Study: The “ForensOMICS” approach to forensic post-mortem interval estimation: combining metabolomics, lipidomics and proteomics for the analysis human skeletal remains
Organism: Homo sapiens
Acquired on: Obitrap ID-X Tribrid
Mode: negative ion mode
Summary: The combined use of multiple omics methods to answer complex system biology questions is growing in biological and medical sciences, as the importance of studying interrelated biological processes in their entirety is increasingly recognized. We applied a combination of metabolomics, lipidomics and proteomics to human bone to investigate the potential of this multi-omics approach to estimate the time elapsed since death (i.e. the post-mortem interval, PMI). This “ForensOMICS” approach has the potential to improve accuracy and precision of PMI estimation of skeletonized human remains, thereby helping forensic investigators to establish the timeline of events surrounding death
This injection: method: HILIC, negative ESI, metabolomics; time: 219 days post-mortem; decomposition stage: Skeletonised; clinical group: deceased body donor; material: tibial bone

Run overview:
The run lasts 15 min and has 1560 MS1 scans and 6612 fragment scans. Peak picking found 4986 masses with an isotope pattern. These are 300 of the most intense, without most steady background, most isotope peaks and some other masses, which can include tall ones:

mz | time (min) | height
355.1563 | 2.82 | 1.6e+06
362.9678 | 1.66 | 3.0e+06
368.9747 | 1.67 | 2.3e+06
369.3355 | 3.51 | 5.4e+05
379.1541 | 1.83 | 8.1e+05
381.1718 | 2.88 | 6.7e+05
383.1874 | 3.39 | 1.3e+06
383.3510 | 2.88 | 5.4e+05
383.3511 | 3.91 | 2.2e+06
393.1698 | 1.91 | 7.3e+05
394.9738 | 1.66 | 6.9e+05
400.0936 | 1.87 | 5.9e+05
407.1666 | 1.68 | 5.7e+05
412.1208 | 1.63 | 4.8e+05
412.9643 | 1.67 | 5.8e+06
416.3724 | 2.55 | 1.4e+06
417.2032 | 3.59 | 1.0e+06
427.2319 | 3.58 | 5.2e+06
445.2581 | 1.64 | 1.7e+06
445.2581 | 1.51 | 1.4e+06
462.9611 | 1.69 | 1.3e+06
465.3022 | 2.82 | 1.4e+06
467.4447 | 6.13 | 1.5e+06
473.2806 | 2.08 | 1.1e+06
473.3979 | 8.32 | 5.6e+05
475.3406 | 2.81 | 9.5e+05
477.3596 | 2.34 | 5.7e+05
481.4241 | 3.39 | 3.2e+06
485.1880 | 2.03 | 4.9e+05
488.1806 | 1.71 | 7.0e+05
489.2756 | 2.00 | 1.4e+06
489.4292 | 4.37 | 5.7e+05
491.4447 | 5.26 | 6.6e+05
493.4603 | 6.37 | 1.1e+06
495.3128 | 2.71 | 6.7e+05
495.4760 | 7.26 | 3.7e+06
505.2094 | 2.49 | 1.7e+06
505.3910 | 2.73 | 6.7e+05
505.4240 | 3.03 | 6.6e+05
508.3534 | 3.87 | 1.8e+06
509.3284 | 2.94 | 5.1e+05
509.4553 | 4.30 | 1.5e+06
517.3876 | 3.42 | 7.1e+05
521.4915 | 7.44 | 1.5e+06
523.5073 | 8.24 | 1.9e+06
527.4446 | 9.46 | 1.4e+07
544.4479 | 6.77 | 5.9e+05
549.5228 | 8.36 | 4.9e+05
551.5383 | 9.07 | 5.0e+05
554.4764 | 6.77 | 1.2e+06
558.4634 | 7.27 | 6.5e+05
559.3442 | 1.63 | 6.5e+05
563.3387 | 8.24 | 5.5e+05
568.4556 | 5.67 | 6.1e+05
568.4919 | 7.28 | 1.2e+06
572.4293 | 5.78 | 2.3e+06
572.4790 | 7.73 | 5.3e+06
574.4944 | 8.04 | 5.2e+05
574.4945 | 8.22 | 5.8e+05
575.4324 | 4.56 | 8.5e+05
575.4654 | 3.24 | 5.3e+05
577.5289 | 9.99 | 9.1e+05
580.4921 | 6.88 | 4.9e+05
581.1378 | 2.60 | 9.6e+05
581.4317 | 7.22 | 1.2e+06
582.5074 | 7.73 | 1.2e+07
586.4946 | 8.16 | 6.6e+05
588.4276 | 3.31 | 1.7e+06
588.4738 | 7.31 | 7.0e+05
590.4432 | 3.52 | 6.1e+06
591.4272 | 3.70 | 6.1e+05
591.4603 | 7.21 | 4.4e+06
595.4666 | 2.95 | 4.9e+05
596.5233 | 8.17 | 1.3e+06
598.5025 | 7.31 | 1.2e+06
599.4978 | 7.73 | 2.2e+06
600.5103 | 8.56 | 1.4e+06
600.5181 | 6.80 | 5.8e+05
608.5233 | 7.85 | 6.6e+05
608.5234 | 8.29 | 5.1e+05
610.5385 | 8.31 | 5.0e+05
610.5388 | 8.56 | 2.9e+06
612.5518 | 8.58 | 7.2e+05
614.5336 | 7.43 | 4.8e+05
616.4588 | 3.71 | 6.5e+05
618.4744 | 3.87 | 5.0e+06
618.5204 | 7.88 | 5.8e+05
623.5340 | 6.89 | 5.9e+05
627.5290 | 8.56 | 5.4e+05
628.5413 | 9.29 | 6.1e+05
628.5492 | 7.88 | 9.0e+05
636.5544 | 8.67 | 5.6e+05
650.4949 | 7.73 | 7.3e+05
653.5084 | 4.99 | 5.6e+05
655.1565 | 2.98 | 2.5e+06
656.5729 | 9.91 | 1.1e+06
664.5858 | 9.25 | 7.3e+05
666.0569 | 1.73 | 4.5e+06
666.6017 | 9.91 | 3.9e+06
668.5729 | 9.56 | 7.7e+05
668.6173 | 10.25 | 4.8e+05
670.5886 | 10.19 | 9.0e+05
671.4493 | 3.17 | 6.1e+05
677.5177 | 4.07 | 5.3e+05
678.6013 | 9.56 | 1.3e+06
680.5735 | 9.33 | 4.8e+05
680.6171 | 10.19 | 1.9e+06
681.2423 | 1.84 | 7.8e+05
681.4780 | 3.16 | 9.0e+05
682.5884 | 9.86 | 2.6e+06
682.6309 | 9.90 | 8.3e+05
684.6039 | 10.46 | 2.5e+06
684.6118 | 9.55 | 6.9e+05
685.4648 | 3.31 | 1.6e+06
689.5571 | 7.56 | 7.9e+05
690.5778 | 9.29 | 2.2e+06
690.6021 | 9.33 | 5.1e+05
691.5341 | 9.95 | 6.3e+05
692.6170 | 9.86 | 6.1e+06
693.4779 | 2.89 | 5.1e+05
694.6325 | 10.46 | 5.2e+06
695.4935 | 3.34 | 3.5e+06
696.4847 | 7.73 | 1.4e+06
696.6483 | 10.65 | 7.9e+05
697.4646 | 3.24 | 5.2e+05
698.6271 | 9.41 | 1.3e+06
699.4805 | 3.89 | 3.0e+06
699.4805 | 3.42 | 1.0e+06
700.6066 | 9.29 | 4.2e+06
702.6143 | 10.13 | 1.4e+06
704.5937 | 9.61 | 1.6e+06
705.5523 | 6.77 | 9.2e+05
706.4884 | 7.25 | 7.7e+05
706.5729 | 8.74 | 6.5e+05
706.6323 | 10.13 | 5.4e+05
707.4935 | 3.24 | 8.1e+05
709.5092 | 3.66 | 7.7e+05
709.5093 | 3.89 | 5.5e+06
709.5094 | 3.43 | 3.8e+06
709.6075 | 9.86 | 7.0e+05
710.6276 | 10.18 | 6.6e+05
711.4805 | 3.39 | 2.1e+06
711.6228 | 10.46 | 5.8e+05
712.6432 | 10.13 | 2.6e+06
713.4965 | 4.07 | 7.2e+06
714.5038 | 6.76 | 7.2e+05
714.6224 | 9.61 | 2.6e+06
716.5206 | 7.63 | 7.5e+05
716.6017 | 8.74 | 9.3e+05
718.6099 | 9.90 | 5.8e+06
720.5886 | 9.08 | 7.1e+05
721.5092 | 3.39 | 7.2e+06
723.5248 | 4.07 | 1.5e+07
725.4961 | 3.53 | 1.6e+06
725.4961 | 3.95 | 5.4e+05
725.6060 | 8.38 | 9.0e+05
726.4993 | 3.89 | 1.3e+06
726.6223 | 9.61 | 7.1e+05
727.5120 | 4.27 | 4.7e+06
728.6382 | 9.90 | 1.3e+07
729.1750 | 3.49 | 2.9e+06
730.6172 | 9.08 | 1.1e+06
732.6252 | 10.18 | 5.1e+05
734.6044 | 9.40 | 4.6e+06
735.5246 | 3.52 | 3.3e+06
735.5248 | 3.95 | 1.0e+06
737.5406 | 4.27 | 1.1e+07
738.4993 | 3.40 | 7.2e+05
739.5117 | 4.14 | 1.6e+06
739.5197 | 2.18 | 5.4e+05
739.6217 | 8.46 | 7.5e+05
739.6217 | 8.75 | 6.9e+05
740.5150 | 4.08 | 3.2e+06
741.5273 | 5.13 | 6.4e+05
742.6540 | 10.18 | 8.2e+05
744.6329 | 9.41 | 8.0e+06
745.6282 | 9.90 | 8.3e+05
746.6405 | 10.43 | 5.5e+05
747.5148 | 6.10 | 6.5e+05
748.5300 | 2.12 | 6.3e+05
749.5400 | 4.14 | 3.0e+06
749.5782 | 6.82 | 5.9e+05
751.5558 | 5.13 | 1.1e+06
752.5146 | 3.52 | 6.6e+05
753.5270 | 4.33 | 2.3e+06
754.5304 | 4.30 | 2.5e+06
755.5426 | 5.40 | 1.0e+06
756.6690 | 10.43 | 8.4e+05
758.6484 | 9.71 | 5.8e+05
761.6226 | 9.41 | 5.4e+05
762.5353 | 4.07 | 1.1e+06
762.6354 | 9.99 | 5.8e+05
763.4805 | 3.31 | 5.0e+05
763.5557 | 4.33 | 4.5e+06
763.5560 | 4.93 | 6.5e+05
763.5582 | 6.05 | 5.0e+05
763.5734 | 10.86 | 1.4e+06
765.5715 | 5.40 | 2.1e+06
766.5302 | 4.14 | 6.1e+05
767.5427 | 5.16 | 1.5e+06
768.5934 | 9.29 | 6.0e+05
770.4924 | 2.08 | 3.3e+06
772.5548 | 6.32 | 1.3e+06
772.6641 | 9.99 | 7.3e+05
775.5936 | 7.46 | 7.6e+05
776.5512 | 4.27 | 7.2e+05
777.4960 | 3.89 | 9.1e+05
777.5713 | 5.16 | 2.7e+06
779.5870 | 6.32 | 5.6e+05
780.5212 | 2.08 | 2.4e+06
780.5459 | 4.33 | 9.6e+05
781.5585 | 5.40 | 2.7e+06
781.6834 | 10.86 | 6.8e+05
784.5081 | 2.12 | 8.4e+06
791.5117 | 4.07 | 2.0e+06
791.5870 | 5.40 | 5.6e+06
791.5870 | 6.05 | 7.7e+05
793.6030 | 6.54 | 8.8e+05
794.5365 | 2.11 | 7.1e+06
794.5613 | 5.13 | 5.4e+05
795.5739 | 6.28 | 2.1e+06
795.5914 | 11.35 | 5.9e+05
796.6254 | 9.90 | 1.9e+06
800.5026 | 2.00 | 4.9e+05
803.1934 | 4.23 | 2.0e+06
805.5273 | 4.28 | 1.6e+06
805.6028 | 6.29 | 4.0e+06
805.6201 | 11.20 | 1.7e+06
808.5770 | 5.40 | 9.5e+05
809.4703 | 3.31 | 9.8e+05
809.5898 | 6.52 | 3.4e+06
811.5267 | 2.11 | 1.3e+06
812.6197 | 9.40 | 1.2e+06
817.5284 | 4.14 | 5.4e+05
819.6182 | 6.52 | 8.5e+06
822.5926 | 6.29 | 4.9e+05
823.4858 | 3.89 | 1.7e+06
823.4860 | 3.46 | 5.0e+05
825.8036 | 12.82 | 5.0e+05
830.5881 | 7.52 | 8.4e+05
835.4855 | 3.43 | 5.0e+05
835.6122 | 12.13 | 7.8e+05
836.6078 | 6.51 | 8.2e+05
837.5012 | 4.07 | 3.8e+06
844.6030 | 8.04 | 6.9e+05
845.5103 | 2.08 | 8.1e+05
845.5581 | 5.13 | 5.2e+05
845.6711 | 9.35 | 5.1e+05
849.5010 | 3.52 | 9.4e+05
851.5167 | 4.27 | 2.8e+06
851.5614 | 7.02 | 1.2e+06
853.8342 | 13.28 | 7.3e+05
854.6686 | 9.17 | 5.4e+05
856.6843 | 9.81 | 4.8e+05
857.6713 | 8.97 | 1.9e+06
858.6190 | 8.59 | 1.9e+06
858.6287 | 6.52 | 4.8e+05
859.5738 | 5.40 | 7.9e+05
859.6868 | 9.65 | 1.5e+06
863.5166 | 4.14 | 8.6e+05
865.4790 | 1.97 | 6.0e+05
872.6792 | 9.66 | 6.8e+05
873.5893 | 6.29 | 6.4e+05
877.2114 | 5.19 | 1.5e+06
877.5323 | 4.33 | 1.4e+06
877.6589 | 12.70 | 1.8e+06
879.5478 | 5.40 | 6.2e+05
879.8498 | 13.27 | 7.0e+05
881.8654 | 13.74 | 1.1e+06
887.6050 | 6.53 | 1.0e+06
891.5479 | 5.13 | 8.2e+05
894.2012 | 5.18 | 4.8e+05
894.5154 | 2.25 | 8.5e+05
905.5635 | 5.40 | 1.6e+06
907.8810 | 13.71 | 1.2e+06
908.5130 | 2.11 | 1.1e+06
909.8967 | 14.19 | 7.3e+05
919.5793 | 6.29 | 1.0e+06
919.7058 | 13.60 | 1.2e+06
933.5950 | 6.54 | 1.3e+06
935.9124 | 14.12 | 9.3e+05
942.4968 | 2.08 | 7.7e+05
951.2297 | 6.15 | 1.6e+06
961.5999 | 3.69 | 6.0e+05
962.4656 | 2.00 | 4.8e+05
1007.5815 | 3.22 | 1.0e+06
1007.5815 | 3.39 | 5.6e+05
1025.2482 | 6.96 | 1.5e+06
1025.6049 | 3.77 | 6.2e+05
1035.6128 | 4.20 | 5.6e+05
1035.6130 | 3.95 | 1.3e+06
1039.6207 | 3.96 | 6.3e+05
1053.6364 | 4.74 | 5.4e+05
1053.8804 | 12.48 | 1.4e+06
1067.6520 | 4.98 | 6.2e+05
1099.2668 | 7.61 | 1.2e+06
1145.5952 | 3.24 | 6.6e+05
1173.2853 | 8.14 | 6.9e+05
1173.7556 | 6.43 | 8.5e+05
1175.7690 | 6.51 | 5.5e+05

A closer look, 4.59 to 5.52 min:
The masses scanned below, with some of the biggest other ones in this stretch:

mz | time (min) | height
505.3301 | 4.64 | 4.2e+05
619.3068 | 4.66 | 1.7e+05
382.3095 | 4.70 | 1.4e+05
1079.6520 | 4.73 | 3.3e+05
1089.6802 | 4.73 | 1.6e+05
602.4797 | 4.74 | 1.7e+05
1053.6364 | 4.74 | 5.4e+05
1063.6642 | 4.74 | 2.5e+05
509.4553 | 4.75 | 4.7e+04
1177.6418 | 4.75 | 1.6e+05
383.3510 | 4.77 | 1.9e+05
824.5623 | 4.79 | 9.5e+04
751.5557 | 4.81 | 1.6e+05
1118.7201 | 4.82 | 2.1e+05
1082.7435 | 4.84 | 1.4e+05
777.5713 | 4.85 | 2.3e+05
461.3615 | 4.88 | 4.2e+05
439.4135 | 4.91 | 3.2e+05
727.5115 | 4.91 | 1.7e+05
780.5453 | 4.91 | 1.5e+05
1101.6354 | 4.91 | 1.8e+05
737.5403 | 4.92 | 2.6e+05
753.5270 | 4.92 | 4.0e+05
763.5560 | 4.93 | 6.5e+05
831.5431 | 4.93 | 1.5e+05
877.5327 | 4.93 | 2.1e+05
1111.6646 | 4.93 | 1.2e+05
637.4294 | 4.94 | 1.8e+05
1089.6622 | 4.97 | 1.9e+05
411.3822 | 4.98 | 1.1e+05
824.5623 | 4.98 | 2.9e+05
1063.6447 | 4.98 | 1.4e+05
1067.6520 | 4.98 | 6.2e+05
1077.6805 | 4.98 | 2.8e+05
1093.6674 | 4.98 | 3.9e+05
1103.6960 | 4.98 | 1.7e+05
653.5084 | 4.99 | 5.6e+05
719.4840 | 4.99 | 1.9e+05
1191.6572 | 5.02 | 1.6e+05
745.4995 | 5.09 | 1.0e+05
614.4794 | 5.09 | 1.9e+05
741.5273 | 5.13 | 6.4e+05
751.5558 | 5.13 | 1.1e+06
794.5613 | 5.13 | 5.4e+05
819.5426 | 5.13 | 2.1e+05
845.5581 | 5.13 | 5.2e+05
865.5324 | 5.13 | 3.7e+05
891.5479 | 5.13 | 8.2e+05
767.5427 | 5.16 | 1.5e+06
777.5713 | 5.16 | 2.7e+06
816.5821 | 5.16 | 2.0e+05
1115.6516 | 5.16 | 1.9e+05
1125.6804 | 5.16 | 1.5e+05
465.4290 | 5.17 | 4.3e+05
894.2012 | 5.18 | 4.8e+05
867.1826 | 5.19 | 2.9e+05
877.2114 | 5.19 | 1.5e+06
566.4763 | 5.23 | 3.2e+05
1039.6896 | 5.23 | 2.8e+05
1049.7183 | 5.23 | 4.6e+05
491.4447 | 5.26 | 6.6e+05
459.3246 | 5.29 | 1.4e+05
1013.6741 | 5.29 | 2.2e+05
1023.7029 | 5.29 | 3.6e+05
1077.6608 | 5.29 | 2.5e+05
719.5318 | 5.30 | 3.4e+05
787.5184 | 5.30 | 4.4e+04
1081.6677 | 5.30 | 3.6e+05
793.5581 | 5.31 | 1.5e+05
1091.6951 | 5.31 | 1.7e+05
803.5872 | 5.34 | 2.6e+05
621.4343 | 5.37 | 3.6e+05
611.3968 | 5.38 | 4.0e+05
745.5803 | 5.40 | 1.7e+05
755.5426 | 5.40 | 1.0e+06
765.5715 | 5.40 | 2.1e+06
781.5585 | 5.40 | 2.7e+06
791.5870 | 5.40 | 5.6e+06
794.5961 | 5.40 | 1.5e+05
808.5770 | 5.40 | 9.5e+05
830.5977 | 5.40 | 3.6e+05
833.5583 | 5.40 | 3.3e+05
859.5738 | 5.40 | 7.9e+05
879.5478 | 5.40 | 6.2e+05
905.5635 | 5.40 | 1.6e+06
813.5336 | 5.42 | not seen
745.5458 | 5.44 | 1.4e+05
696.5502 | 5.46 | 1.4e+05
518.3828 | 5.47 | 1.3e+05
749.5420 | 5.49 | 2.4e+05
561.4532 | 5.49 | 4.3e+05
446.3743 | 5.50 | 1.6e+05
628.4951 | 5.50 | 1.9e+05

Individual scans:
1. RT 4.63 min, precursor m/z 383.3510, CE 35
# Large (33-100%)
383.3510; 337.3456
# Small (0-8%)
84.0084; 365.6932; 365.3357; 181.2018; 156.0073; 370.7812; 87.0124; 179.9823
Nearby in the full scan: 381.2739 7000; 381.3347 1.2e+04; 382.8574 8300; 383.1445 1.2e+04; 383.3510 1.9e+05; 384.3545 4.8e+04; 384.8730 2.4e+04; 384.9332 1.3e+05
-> Tentative composition C24H47O3-.
Annotated peaks:
337.3456 C23H45O- loss of CH2O2
383.3510 C24H47O3- (precursor)

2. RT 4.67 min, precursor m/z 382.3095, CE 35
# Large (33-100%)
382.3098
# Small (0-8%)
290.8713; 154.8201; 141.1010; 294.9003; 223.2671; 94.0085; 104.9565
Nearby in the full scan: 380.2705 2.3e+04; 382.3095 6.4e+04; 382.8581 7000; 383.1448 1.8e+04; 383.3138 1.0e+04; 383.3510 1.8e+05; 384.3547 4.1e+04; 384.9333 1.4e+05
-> Tentative composition C26H40NO-. A better scan would help confirm this.

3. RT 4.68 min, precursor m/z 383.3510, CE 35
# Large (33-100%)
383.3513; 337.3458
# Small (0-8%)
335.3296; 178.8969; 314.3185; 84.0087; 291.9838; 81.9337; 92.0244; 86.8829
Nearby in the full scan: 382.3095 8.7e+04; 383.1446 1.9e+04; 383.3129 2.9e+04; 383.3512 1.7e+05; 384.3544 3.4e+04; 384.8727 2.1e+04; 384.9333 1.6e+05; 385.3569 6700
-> The ion is C24H47O3-. A better scan would help confirm this.
Annotated peaks:
335.3296 C23H43O- loss of CH4O2
337.3458 C23H45O- loss of CH2O2
383.3513 C24H47O3- (precursor)

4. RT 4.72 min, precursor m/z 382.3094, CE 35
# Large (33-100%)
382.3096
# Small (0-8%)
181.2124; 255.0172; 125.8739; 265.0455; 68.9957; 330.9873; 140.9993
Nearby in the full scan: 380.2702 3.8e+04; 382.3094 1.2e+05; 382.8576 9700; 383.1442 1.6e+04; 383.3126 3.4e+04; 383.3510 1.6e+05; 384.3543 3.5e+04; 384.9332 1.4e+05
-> Tentative composition C26H40NO-. A better scan would help confirm this.

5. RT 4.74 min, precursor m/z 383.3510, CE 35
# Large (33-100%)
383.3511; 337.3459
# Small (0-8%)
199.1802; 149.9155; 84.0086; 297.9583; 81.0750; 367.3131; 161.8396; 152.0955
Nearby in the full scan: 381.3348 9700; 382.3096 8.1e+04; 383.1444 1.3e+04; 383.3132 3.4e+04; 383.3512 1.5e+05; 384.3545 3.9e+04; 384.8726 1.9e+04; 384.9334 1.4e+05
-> Tentative composition C24H47O3-.
Annotated peaks:
337.3459 C23H45O- loss of CH2O2
383.3511 C24H47O3- (precursor)

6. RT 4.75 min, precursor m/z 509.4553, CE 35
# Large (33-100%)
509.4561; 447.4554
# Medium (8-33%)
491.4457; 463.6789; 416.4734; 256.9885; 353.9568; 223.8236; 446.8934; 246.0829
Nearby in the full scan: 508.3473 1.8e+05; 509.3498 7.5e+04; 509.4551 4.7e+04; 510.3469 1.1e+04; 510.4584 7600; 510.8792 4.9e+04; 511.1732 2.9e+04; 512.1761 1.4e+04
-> Tentative composition C32H61O4-. The spectrum may be mixed.

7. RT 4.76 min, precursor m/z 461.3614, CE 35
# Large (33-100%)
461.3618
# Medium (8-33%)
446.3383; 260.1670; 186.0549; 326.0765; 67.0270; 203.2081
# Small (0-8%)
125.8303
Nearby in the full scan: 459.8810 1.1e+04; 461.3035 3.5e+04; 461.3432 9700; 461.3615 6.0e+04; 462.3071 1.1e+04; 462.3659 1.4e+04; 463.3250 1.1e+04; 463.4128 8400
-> The ion is C29H49O4-. A better scan would help confirm this.

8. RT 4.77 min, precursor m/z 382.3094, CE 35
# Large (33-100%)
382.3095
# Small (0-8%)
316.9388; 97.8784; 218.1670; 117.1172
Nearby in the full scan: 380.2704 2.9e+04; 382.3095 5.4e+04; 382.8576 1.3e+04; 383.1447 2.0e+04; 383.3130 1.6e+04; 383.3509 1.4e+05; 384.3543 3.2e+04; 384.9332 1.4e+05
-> Tentative composition C26H40NO-. A better scan would help confirm this.

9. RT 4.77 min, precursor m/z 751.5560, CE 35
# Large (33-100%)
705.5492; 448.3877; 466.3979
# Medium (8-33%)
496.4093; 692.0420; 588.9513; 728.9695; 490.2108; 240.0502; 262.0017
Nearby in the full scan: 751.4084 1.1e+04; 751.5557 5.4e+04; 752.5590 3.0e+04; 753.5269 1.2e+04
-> Tentative composition C41H75N4O8-.
Annotated peaks:
240.0502 C10H10NO6-
448.3877 C27H50N3O2-
466.3979 C27H52N3O3-
705.5492 C40H73N4O6- loss of CH2O2

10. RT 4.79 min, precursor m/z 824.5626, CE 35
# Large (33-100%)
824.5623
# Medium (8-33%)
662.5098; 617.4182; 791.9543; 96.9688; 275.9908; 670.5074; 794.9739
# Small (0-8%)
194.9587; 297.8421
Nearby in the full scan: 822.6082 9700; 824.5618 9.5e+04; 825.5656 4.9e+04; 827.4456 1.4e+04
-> [M-H]- of PI-Cer 36:0;O3, C42H84NO12P. A better scan would help confirm this.
Annotated peaks:
96.9688 H2O4P-
275.9908 C8H7NO8P-
617.4182 C33H62O8P-
662.5098 C36H73NO7P- loss of C6H10O5
824.5623 C42H83NO12P- (precursor)

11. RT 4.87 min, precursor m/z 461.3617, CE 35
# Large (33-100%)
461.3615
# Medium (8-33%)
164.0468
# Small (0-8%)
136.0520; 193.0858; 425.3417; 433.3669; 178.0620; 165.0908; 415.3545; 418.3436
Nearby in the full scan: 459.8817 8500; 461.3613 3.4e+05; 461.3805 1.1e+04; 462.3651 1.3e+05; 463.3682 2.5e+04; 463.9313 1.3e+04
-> The ion is C29H49O4-.
Annotated peaks:
165.0908 C10H13O2-
193.0858 C11H13O3-
415.3545 C28H47O2- loss of CH2O2
425.3417 C29H45O2- loss of 2 H2O
433.3669 C28H49O3- loss of CO
461.3615 C29H49O4- (precursor)

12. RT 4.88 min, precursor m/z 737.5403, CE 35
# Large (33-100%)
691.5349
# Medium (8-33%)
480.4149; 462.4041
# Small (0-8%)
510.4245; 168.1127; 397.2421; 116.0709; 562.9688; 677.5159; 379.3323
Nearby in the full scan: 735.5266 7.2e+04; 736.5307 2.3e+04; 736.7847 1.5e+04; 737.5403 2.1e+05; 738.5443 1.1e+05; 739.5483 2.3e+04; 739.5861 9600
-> Tentative composition C40H73N4O8-.
Annotated peaks:
116.0709 C5H10NO2-
168.1127 C8H14N3O-
462.4041 C28H52N3O2-
510.4245 C29H56N3O4-
691.5349 C39H71N4O6- loss of CH2O2

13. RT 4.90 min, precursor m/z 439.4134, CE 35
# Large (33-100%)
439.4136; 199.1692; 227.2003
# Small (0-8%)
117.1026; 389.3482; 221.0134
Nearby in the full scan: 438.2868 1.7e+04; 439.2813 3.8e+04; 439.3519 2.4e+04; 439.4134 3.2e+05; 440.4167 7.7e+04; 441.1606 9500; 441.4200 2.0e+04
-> Tentative formulas, best first: C28H55O3- 0.70. The first would be C28H56O3 as [M-H]-. Assuming C28H55O3-: fragment formulas: 227.2003 C14H27O2-, 199.1692 C12H23O2-.

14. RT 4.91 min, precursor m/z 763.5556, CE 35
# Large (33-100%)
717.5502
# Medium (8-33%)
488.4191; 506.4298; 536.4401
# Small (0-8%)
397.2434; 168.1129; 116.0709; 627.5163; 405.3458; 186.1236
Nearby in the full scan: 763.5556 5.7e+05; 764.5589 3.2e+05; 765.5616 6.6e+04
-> Tentative composition C40H80N2O9P-. A better scan would help confirm this.
Annotated peaks:
116.0709 C5H10NO2-
488.4191 C28H59NO3P-
506.4298 C28H61NO4P-
536.4401 C29H63NO5P-
717.5502 C39H78N2O7P- loss of CH2O2

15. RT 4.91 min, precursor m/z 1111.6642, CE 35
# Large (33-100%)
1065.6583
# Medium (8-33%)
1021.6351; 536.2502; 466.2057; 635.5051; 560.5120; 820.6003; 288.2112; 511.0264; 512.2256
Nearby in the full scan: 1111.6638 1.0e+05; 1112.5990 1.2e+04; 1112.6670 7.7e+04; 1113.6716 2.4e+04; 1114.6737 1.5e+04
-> Mass differences fit CH2O2 to 1065.6583.

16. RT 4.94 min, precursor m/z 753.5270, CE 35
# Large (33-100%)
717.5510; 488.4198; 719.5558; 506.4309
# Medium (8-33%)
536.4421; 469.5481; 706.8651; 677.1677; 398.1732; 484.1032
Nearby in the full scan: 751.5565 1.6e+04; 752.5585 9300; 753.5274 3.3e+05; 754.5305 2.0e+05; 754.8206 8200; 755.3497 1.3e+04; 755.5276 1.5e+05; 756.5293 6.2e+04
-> Elutes with scan 14, and together they fit one molecule, C39H79N2O7P, as [M+HCOO]- there and [M+Cl]- here. Going by this scan only: Mass differences fit HCl to 717.5510.

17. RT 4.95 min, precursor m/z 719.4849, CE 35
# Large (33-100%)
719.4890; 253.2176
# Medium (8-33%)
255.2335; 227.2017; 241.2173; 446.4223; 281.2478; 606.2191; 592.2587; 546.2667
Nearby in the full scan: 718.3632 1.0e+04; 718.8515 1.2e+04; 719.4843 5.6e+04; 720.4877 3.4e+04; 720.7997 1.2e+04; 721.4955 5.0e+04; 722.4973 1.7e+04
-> Ion C38H72O10P-, likely [M-H]- of C38H73O10P; structure open.
Annotated peaks:
227.2017 C14H27O2-
241.2173 C15H29O2-
253.2176 C16H29O2-
255.2335 C16H31O2-
281.2478 C18H33O2-
719.4890 C38H72O10P- (precursor)

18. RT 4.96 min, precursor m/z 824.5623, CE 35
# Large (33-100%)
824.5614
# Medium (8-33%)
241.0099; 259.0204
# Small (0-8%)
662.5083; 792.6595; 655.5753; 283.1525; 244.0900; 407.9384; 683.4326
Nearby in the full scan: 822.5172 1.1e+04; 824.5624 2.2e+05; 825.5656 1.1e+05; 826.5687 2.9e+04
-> [M-H]- of PI-Cer 36:0;O3, C42H84NO12P.
Annotated peaks:
241.0099 C6H10O8P-
283.1525 C15H23O5-
655.5753 C40H80O4P- loss of C2H3NO8
662.5083 C36H73NO7P- loss of C6H10O5
824.5614 C42H83NO12P- (precursor)

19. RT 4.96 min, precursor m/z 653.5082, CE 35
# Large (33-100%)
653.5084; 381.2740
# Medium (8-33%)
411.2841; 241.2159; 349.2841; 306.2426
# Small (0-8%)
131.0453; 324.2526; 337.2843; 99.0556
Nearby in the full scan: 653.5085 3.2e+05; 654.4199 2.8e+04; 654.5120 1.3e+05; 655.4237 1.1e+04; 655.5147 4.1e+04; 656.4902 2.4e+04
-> Ion C37H69N2O7-, likely [M-H]- of C37H70N2O7; structure open. Likely class: Carboxylic acids and derivatives.
Chance of each structure for C37H70N2O7 [M-H]-:
CC(C)CCCCCCCCCCCC(=O)OC(CCCCCCCCCCCC(C)C)CC(=O)NCC(=O)NC(CO)C(=O)O (48%)
CCCC(C)CCCCCCCCCC(CC(=O)NCC(=O)NC(CO)C(=O)O)OC(=O)CCCCCCCCCCCC(C)C (9%)
NAGlySer 15:0/17:0, CCCCCCCCCCCCCCC(=O)OC(CCCCCCCC)CCCCCCCC(=O)NCC(=O)NC(CO)C(=O)O (8%)
not listed (35%)
Annotated peaks:
99.0556 C4H7N2O-
131.0453 C4H7N2O3-
241.2159 C15H29O2-
306.2426 C19H32NO2-
324.2526 C19H34NO3-
337.2843 C20H37N2O2-
349.2841 C21H37N2O2-
381.2740 C21H37N2O4-
411.2841 C22H39N2O5-
653.5084 C37H69N2O7- (precursor)

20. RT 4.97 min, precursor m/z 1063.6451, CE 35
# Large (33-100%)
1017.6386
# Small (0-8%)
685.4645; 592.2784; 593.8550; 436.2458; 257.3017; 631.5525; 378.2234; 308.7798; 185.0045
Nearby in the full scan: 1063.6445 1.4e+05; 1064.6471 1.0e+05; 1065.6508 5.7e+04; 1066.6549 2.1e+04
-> Tentative composition C58H96O15P-.
Annotated peaks:
1017.6386 C57H94O13P- loss of CH2O2

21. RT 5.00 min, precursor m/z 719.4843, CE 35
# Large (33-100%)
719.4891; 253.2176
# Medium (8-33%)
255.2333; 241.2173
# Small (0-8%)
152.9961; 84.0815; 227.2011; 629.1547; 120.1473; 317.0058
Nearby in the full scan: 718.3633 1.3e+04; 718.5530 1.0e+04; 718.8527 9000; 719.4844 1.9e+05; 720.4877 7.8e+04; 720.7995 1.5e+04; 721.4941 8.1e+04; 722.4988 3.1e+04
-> phosphatidylglycerol (or its isomer BMP); PG 16:0_16:1; C38H73O10P; [M-H]-.
Annotated peaks:
152.9961 C3H6O5P-
227.2011 C14H27O2-
241.2173 C15H29O2-
253.2176 C16H29O2-
255.2333 C16H31O2-
719.4891 C38H72O10P- (precursor)

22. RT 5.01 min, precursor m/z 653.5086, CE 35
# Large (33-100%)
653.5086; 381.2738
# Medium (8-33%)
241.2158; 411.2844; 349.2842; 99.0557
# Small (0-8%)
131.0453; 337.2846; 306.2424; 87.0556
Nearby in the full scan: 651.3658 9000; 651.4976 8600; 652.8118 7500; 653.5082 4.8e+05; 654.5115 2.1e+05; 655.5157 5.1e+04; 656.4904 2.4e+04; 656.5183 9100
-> The ion is C37H69N2O7-.
Annotated peaks:
87.0556 C3H7N2O-
99.0557 C4H7N2O-
131.0453 C4H7N2O3-
241.2158 C15H29O2-
306.2424 C19H32NO2-
337.2846 C20H37N2O2-
349.2842 C21H37N2O2-
381.2738 C21H37N2O4-
411.2844 C22H39N2O5-
653.5086 C37H69N2O7- (precursor)

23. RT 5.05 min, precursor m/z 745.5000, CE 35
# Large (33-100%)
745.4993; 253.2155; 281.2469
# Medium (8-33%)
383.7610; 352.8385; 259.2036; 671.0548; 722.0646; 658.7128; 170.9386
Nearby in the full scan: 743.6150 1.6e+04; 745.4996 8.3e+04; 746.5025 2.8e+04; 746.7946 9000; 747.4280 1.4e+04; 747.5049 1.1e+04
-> Ion C40H74O10P-, likely [M-H]- of C40H75O10P; structure open.
Annotated peaks:
253.2155 C16H29O2-
259.2036 C18H27O-
281.2469 C18H33O2-
745.4993 C40H74O10P- (precursor)

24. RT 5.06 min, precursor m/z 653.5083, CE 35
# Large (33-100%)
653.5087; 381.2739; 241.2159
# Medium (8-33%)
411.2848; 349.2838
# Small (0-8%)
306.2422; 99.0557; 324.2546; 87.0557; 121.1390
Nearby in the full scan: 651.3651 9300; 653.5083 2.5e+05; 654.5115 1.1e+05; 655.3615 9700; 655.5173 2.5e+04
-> The ion is C37H69N2O7-.
Annotated peaks:
87.0557 C3H7N2O-
99.0557 C4H7N2O-
241.2159 C15H29O2-
306.2422 C19H32NO2-
324.2546 C19H34NO3-
349.2838 C21H37N2O2-
381.2739 C21H37N2O4-
411.2848 C22H39N2O5-
653.5087 C37H69N2O7- (precursor)

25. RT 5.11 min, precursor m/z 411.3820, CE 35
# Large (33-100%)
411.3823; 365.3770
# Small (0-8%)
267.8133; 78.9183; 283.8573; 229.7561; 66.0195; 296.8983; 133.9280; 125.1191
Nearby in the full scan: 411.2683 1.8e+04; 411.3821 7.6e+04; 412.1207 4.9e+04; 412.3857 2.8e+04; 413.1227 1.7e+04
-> Tentative composition C26H51O3-. A better scan would help confirm this.

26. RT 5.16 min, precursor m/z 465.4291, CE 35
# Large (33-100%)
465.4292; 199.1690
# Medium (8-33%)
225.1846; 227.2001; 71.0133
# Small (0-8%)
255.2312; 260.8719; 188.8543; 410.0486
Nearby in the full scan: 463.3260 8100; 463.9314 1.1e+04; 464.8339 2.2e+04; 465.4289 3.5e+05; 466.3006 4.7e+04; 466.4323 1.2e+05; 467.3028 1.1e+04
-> Ion C30H57O3-, likely [M-H]- of C30H58O3; structure open.
Chance of each structure for C30H58O3 [M-H]-:
[(Z,12R)-12-hydroxyoctadec-9-enyl] dodecanoate, CCCCCCCCCCCC(=O)OCCCCCCCCC=CCC(O)CCCCCC (12%)
16-hydroxyhexadecyl (Z)-tetradec-9-enoate, CCCCC=CCCCCCCCC(=O)OCCCCCCCCCCCCCCCCO (4%)
CCCCCCCCCCCCCCCC(O)C(C=O)C(=O)CCCCCCCCCCC (in silico) (3%)
not listed (81%)
Annotated peaks:
71.0133 C3H3O2-
199.1690 C12H23O2-
225.1846 C14H25O2-
227.2001 C14H27O2-
255.2312 C16H31O2-
465.4292 C30H57O3- (precursor)

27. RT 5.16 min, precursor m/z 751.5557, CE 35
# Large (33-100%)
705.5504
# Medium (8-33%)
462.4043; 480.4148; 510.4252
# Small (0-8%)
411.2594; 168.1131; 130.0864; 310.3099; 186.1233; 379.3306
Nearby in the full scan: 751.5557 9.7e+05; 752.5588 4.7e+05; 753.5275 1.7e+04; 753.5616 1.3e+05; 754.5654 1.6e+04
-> Tentative composition C41H75N4O8-.
Annotated peaks:
130.0864 C6H12NO2-
168.1131 C8H14N3O-
411.2594 C20H35N4O5-
462.4043 C28H52N3O2-
705.5504 C40H73N4O6- loss of CH2O2

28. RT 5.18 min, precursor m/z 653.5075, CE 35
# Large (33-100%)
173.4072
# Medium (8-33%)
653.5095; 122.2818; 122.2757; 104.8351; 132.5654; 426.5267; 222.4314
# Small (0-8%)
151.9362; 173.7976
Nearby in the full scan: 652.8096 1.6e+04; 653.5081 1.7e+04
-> The ion is C37H69N2O7-. A better scan would help confirm this. Some main peaks are unassigned, so the spectrum may be mixed.

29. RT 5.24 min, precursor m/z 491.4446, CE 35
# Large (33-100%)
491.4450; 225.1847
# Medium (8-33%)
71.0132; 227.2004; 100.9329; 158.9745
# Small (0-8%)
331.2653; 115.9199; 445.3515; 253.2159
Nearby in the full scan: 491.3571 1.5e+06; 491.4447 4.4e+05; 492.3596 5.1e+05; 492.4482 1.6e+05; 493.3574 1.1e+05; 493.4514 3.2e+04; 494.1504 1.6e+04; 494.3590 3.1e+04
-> Tentative composition C32H59O3-. The spectrum may be mixed.
Chance of each structure for C32H60O3 [M-H]-:
CCCCC=CCCCCCCCC(=O)OCCCCCCCCC=CCC(O)CCCCCC (in silico) (10%)
14-hydroxytetradecyl (9Z,12Z)-octadeca-9,12-dienoate, CCCCCC=CCC=CCCCCCCCC(=O)OCCCCCCCCCCCCCCO (8%)
[(Z)-tetradec-9-enoyl] octadecanoate, CCCCC=CCCCCCCCC(=O)OC(=O)CCCCCCCCCCCCCCCCC (5%)
not listed (77%)
Annotated peaks:
71.0132 C3H3O2-
225.1847 C14H25O2-
227.2004 C14H27O2-
253.2159 C16H29O2-
491.4450 C32H59O3- (precursor)

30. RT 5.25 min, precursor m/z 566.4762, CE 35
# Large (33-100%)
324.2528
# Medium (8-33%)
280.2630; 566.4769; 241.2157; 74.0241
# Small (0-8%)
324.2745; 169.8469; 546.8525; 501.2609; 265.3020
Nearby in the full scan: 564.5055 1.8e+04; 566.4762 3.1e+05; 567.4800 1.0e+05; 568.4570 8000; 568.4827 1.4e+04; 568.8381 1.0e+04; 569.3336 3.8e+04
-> Ion C34H64NO5-, likely [M-H]- of C34H65NO5; structure open.
Chance of each structure for C34H65NO5 [M-H]-:
CC(C)CCCCCCCCCCCC(=O)OC(CCCCCCCCCCCC(C)C)CC(=O)NCC(=O)O (46%)
NAGly 15:0/17:0, CCCCCCCCCCCCCCC(=O)OC(CCCCCCCC)CCCCCCCC(=O)NCC(=O)O (8%)
not listed (46%)
Annotated peaks:
74.0241 C2H4NO2-
241.2157 C15H29O2-
280.2630 C18H34NO-
324.2528 C19H34NO3-
566.4769 C34H64NO5- (precursor)

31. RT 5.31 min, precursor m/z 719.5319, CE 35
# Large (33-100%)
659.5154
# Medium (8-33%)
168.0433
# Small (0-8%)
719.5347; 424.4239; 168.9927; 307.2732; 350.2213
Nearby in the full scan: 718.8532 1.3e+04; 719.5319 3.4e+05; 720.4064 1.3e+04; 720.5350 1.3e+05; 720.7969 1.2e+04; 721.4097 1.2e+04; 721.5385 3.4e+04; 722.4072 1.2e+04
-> SM 32:1;O2, C37H75N2O6P, [M+HCOO]-; sphingomyelin by its class-specific fragments.

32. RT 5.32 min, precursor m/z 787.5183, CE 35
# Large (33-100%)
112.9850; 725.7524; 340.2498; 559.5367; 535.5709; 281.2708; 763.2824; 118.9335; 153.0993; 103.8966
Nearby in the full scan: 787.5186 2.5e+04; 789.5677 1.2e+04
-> Elutes with scan 31, and together they fit one molecule, C37H75N2O6P, as [M+HCOO]- there and [M+HCOO+HCOONa]- here. The ion is then C39H77N2NaO10P-.
Annotated peaks:
112.9850 C2H2NaO4-
153.0993 C6H14N2NaO-

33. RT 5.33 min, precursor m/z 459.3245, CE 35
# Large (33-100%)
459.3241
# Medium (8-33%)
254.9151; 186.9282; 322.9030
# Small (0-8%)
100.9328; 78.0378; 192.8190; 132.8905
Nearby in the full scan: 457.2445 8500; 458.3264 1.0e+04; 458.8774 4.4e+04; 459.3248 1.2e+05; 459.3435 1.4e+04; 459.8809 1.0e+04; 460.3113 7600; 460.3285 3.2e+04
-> Tentative composition C32H43O2-. This ion alone may not settle the call.

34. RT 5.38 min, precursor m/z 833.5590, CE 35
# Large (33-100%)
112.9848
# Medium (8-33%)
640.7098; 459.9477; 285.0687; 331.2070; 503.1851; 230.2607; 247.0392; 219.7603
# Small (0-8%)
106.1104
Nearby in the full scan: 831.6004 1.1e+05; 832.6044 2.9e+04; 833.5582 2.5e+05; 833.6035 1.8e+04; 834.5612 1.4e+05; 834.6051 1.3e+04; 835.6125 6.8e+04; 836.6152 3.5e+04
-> Tentative composition C43H78N4NaO10-. This ion alone may not settle the call.
Annotated peaks:
112.9848 C2H2NaO4-
230.2607 C13H32N3-

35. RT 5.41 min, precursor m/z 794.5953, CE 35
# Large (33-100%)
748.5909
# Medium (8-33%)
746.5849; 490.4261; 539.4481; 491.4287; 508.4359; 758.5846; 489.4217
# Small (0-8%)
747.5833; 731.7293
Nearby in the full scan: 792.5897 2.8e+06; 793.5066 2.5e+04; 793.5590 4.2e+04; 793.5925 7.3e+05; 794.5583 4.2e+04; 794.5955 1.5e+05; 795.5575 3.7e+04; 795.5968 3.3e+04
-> Mass differences fit CH2O2 to 748.5909, CH4S to 746.5849.

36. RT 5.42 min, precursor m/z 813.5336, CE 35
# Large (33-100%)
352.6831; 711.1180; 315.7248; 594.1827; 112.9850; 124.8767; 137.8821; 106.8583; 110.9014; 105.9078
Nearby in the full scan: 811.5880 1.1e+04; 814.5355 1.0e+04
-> Tentative composition C41H79N2NaO10P-. This ion alone may not settle the call. Some main peaks are unassigned, so the spectrum may be mixed.

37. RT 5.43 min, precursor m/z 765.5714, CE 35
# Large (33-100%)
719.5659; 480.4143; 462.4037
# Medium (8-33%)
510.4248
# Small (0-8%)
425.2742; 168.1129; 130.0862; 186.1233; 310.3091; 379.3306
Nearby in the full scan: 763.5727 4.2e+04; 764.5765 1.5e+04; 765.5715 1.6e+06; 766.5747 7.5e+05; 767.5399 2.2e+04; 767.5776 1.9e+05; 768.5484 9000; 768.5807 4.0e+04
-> Tentative composition C42H77N4O8-.
Annotated peaks:
130.0862 C6H12NO2-
168.1129 C8H14N3O-
186.1233 C8H16N3O2-
310.3091 C20H40NO-
425.2742 C21H37N4O5-
462.4037 C28H52N3O2-
480.4143 C28H54N3O3-
719.5659 C41H75N4O6- loss of CH2O2

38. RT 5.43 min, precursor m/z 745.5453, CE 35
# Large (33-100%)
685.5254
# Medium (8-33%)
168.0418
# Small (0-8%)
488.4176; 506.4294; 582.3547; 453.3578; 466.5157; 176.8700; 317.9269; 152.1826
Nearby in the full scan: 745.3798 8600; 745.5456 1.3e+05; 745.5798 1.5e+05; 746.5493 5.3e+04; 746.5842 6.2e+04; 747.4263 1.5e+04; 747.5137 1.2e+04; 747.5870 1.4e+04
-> [M+HCOO]- of SM 34:2;O2, C39H77N2O6P.
Annotated peaks:
168.0418 C4H11NO4P-
685.5254 C38H74N2O6P- loss of C2H4O2

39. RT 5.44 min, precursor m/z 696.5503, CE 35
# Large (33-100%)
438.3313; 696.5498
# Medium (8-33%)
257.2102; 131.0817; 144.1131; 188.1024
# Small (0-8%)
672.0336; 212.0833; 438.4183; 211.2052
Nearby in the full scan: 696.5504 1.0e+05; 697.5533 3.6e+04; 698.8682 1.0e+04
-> Tentative composition C39H74N3O7-.
Chance of each structure for C39H75N3O7 [M-H]-:
CC(C)CCCCCCCCCCCC(CC(=O)NCC(=O)NC(CCCN)C(=O)O)OC(=O)C(O)CCCCCCCCCCC(C)C (8%)
CC(C)CCCCCCCCCCCC(CC(=O)NCC(=O)NC(CCCN)C(=O)O)OC(=O)CC(O)CCCCCCCCCC(C)C (in silico) (4%)
not listed (88%)
Annotated peaks:
131.0817 C5H11N2O2-
144.1131 C6H14N3O-
188.1024 C7H14N3O3-
211.2052 C14H27O-
257.2102 C15H29O3-
438.3313 C24H44N3O4-
696.5498 C39H74N3O7- (precursor)

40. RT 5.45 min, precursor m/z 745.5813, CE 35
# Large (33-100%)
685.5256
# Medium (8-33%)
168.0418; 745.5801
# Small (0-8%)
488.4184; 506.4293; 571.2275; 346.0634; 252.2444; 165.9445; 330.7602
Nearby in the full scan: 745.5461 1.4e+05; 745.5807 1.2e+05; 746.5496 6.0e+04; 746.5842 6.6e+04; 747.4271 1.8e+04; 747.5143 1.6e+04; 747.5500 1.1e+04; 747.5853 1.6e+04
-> Tentative formulas, best first: C41H82N2O7P- 0.11. The spectrum may be mixed.

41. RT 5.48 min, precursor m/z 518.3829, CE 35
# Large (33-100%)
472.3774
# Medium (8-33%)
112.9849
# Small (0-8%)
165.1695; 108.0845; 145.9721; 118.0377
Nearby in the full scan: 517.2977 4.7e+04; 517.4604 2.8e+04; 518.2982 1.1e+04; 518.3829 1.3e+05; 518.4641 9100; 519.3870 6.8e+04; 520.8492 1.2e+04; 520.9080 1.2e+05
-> Tentative composition C31H52NO5-.
Annotated peaks:
472.3774 C30H50NO3- loss of CH2O2

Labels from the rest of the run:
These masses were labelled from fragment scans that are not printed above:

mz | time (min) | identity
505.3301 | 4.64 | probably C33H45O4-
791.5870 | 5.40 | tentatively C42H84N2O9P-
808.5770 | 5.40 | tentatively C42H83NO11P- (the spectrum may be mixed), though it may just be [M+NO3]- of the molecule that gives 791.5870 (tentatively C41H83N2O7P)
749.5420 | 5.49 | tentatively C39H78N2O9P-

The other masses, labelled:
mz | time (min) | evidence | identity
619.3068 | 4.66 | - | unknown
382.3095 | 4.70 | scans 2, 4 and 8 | tentatively C26H40NO-
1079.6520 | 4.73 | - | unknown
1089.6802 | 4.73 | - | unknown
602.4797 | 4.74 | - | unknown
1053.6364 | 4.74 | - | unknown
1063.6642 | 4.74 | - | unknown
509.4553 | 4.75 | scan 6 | tentatively C32H61O4- (the spectrum may be mixed)
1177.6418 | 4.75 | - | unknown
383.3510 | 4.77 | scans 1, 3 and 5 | tentatively C24H47O3-
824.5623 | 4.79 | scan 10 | likely PI-Cer 36:0;O3, C42H84NO12P [M-H]-
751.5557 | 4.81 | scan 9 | tentatively C41H75N4O8-
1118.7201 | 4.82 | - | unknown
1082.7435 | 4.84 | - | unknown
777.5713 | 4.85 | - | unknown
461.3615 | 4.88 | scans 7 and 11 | probably C29H49O4-
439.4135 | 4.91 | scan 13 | unknown
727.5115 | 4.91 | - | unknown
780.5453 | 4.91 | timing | probably [M+NO3]- of the molecule that gives 763.5560 (tentatively C39H79N2O7P)
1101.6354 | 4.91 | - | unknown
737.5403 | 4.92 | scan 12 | tentatively C40H73N4O8-
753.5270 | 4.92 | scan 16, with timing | probably [M+Cl]- of the molecule that gives 763.5560 (tentatively C39H79N2O7P)
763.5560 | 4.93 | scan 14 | tentatively C40H80N2O9P-, which with 753.5270, 780.5453 and 831.5431 fits [M+HCOO]- of C39H79N2O7P
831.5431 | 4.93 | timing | probably [M+HCOO+HCOONa]- of the molecule that gives 763.5560 (tentatively C39H79N2O7P)
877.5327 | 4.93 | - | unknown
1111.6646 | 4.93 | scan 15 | unknown
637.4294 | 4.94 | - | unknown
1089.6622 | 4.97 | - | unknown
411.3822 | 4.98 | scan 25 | tentatively C26H51O3-
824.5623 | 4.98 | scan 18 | PI-Cer 36:0;O3, C42H84NO12P [M-H]-
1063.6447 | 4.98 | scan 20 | tentatively C58H96O15P-
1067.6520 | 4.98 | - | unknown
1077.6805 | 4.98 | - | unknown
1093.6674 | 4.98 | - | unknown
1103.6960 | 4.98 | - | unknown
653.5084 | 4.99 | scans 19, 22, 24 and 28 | probably C37H70N2O7 [M-H]-
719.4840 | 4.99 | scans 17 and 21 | PG 16:0_16:1 or its isomer BMP, C38H73O10P [M-H]-
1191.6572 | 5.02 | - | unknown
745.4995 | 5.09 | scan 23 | probably C40H75O10P [M-H]-
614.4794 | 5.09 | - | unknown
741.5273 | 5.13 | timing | probably [M+Cl]- of the molecule that gives 751.5558 (tentatively C40H74N4O6)
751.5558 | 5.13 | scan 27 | tentatively C41H75N4O8-, which with 741.5273 and 819.5426 fits [M+HCOO]- of C40H74N4O6
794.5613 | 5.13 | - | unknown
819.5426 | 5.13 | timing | probably [M+HCOO+HCOONa]- of the molecule that gives 751.5558 (tentatively C40H74N4O6)
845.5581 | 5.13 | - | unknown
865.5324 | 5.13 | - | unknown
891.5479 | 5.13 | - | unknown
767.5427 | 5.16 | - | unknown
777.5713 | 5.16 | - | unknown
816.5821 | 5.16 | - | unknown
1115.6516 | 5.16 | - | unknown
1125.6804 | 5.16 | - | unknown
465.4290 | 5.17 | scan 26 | probably C30H58O3 [M-H]-
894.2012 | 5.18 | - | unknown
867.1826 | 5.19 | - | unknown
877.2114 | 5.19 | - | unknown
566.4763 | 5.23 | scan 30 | probably C34H65NO5 [M-H]-
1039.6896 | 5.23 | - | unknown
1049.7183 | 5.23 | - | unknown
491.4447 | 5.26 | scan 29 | tentatively C32H59O3- (the spectrum may be mixed)
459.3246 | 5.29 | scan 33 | tentatively C32H43O2-
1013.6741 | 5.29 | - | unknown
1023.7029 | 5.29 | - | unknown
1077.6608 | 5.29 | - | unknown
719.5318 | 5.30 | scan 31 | SM 32:1;O2, C37H75N2O6P [M+HCOO]-
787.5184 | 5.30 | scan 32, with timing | probably [M+HCOO+HCOONa]- of the molecule that gives 719.5318 (SM 32:1;O2)
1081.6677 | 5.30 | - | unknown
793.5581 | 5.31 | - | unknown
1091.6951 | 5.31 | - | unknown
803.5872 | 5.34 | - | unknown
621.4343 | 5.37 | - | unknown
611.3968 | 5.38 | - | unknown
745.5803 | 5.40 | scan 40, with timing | probably [M-H]- of the molecule that gives 791.5870 (tentatively C41H83N2O7P)
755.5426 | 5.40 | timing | probably [M+Cl]- of the molecule that gives 765.5715 (tentatively C41H76N4O6)
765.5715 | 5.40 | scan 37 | tentatively C42H77N4O8-, which with 755.5426 and 833.5583 fits [M+HCOO]- of C41H76N4O6
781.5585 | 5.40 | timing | probably [M+Cl]- of the molecule that gives 791.5870 (tentatively C41H83N2O7P)
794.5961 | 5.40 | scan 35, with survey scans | probably an isotope peak of 791.5870
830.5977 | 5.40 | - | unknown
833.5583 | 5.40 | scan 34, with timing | probably [M+HCOO+HCOONa]- of the molecule that gives 765.5715 (tentatively C41H76N4O6)
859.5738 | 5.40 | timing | probably [M+HCOO+HCOONa]- of the molecule that gives 791.5870 (tentatively C41H83N2O7P)
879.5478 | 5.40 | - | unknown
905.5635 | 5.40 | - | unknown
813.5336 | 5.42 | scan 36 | tentatively C41H79N2NaO10P- (the spectrum may be mixed) (not in the survey scan, so doubtful)
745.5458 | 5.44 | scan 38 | SM 34:2;O2, C39H77N2O6P [M+HCOO]-
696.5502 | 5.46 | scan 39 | tentatively C39H74N3O7-
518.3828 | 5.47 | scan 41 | tentatively C31H52NO5-
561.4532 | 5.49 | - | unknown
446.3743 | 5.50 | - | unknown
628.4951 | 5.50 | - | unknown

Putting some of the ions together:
- At 4.93 min, 4 masses probably come from one molecule, C39H79N2O7P: 763.5560 [M+HCOO]-, 753.5270 [M+Cl]-, 780.5453 [M+NO3]- and 831.5431 [M+HCOO+HCOONa]-.
- At 5.13 min, 3 masses probably come from one molecule, C40H74N4O6: 751.5558 [M+HCOO]-, 741.5273 [M+Cl]- and 819.5426 [M+HCOO+HCOONa]-.
- At 5.30 min, 2 masses probably come from one molecule, SM 32:1;O2 (C37H75N2O6P): 719.5318 [M+HCOO]- and 787.5184 [M+HCOO+HCOONa]-.
- At 5.40 min, 3 masses probably come from one molecule, C41H76N4O6: 765.5715 [M+HCOO]-, 755.5426 [M+Cl]- and 833.5583 [M+HCOO+HCOONa]-.
- At 5.40 min, 4 masses probably come from one molecule, C41H83N2O7P: 791.5870 [M+HCOO]-, 745.5803 [M-H]-, 781.5585 [M+Cl]- and 859.5738 [M+HCOO+HCOONa]-.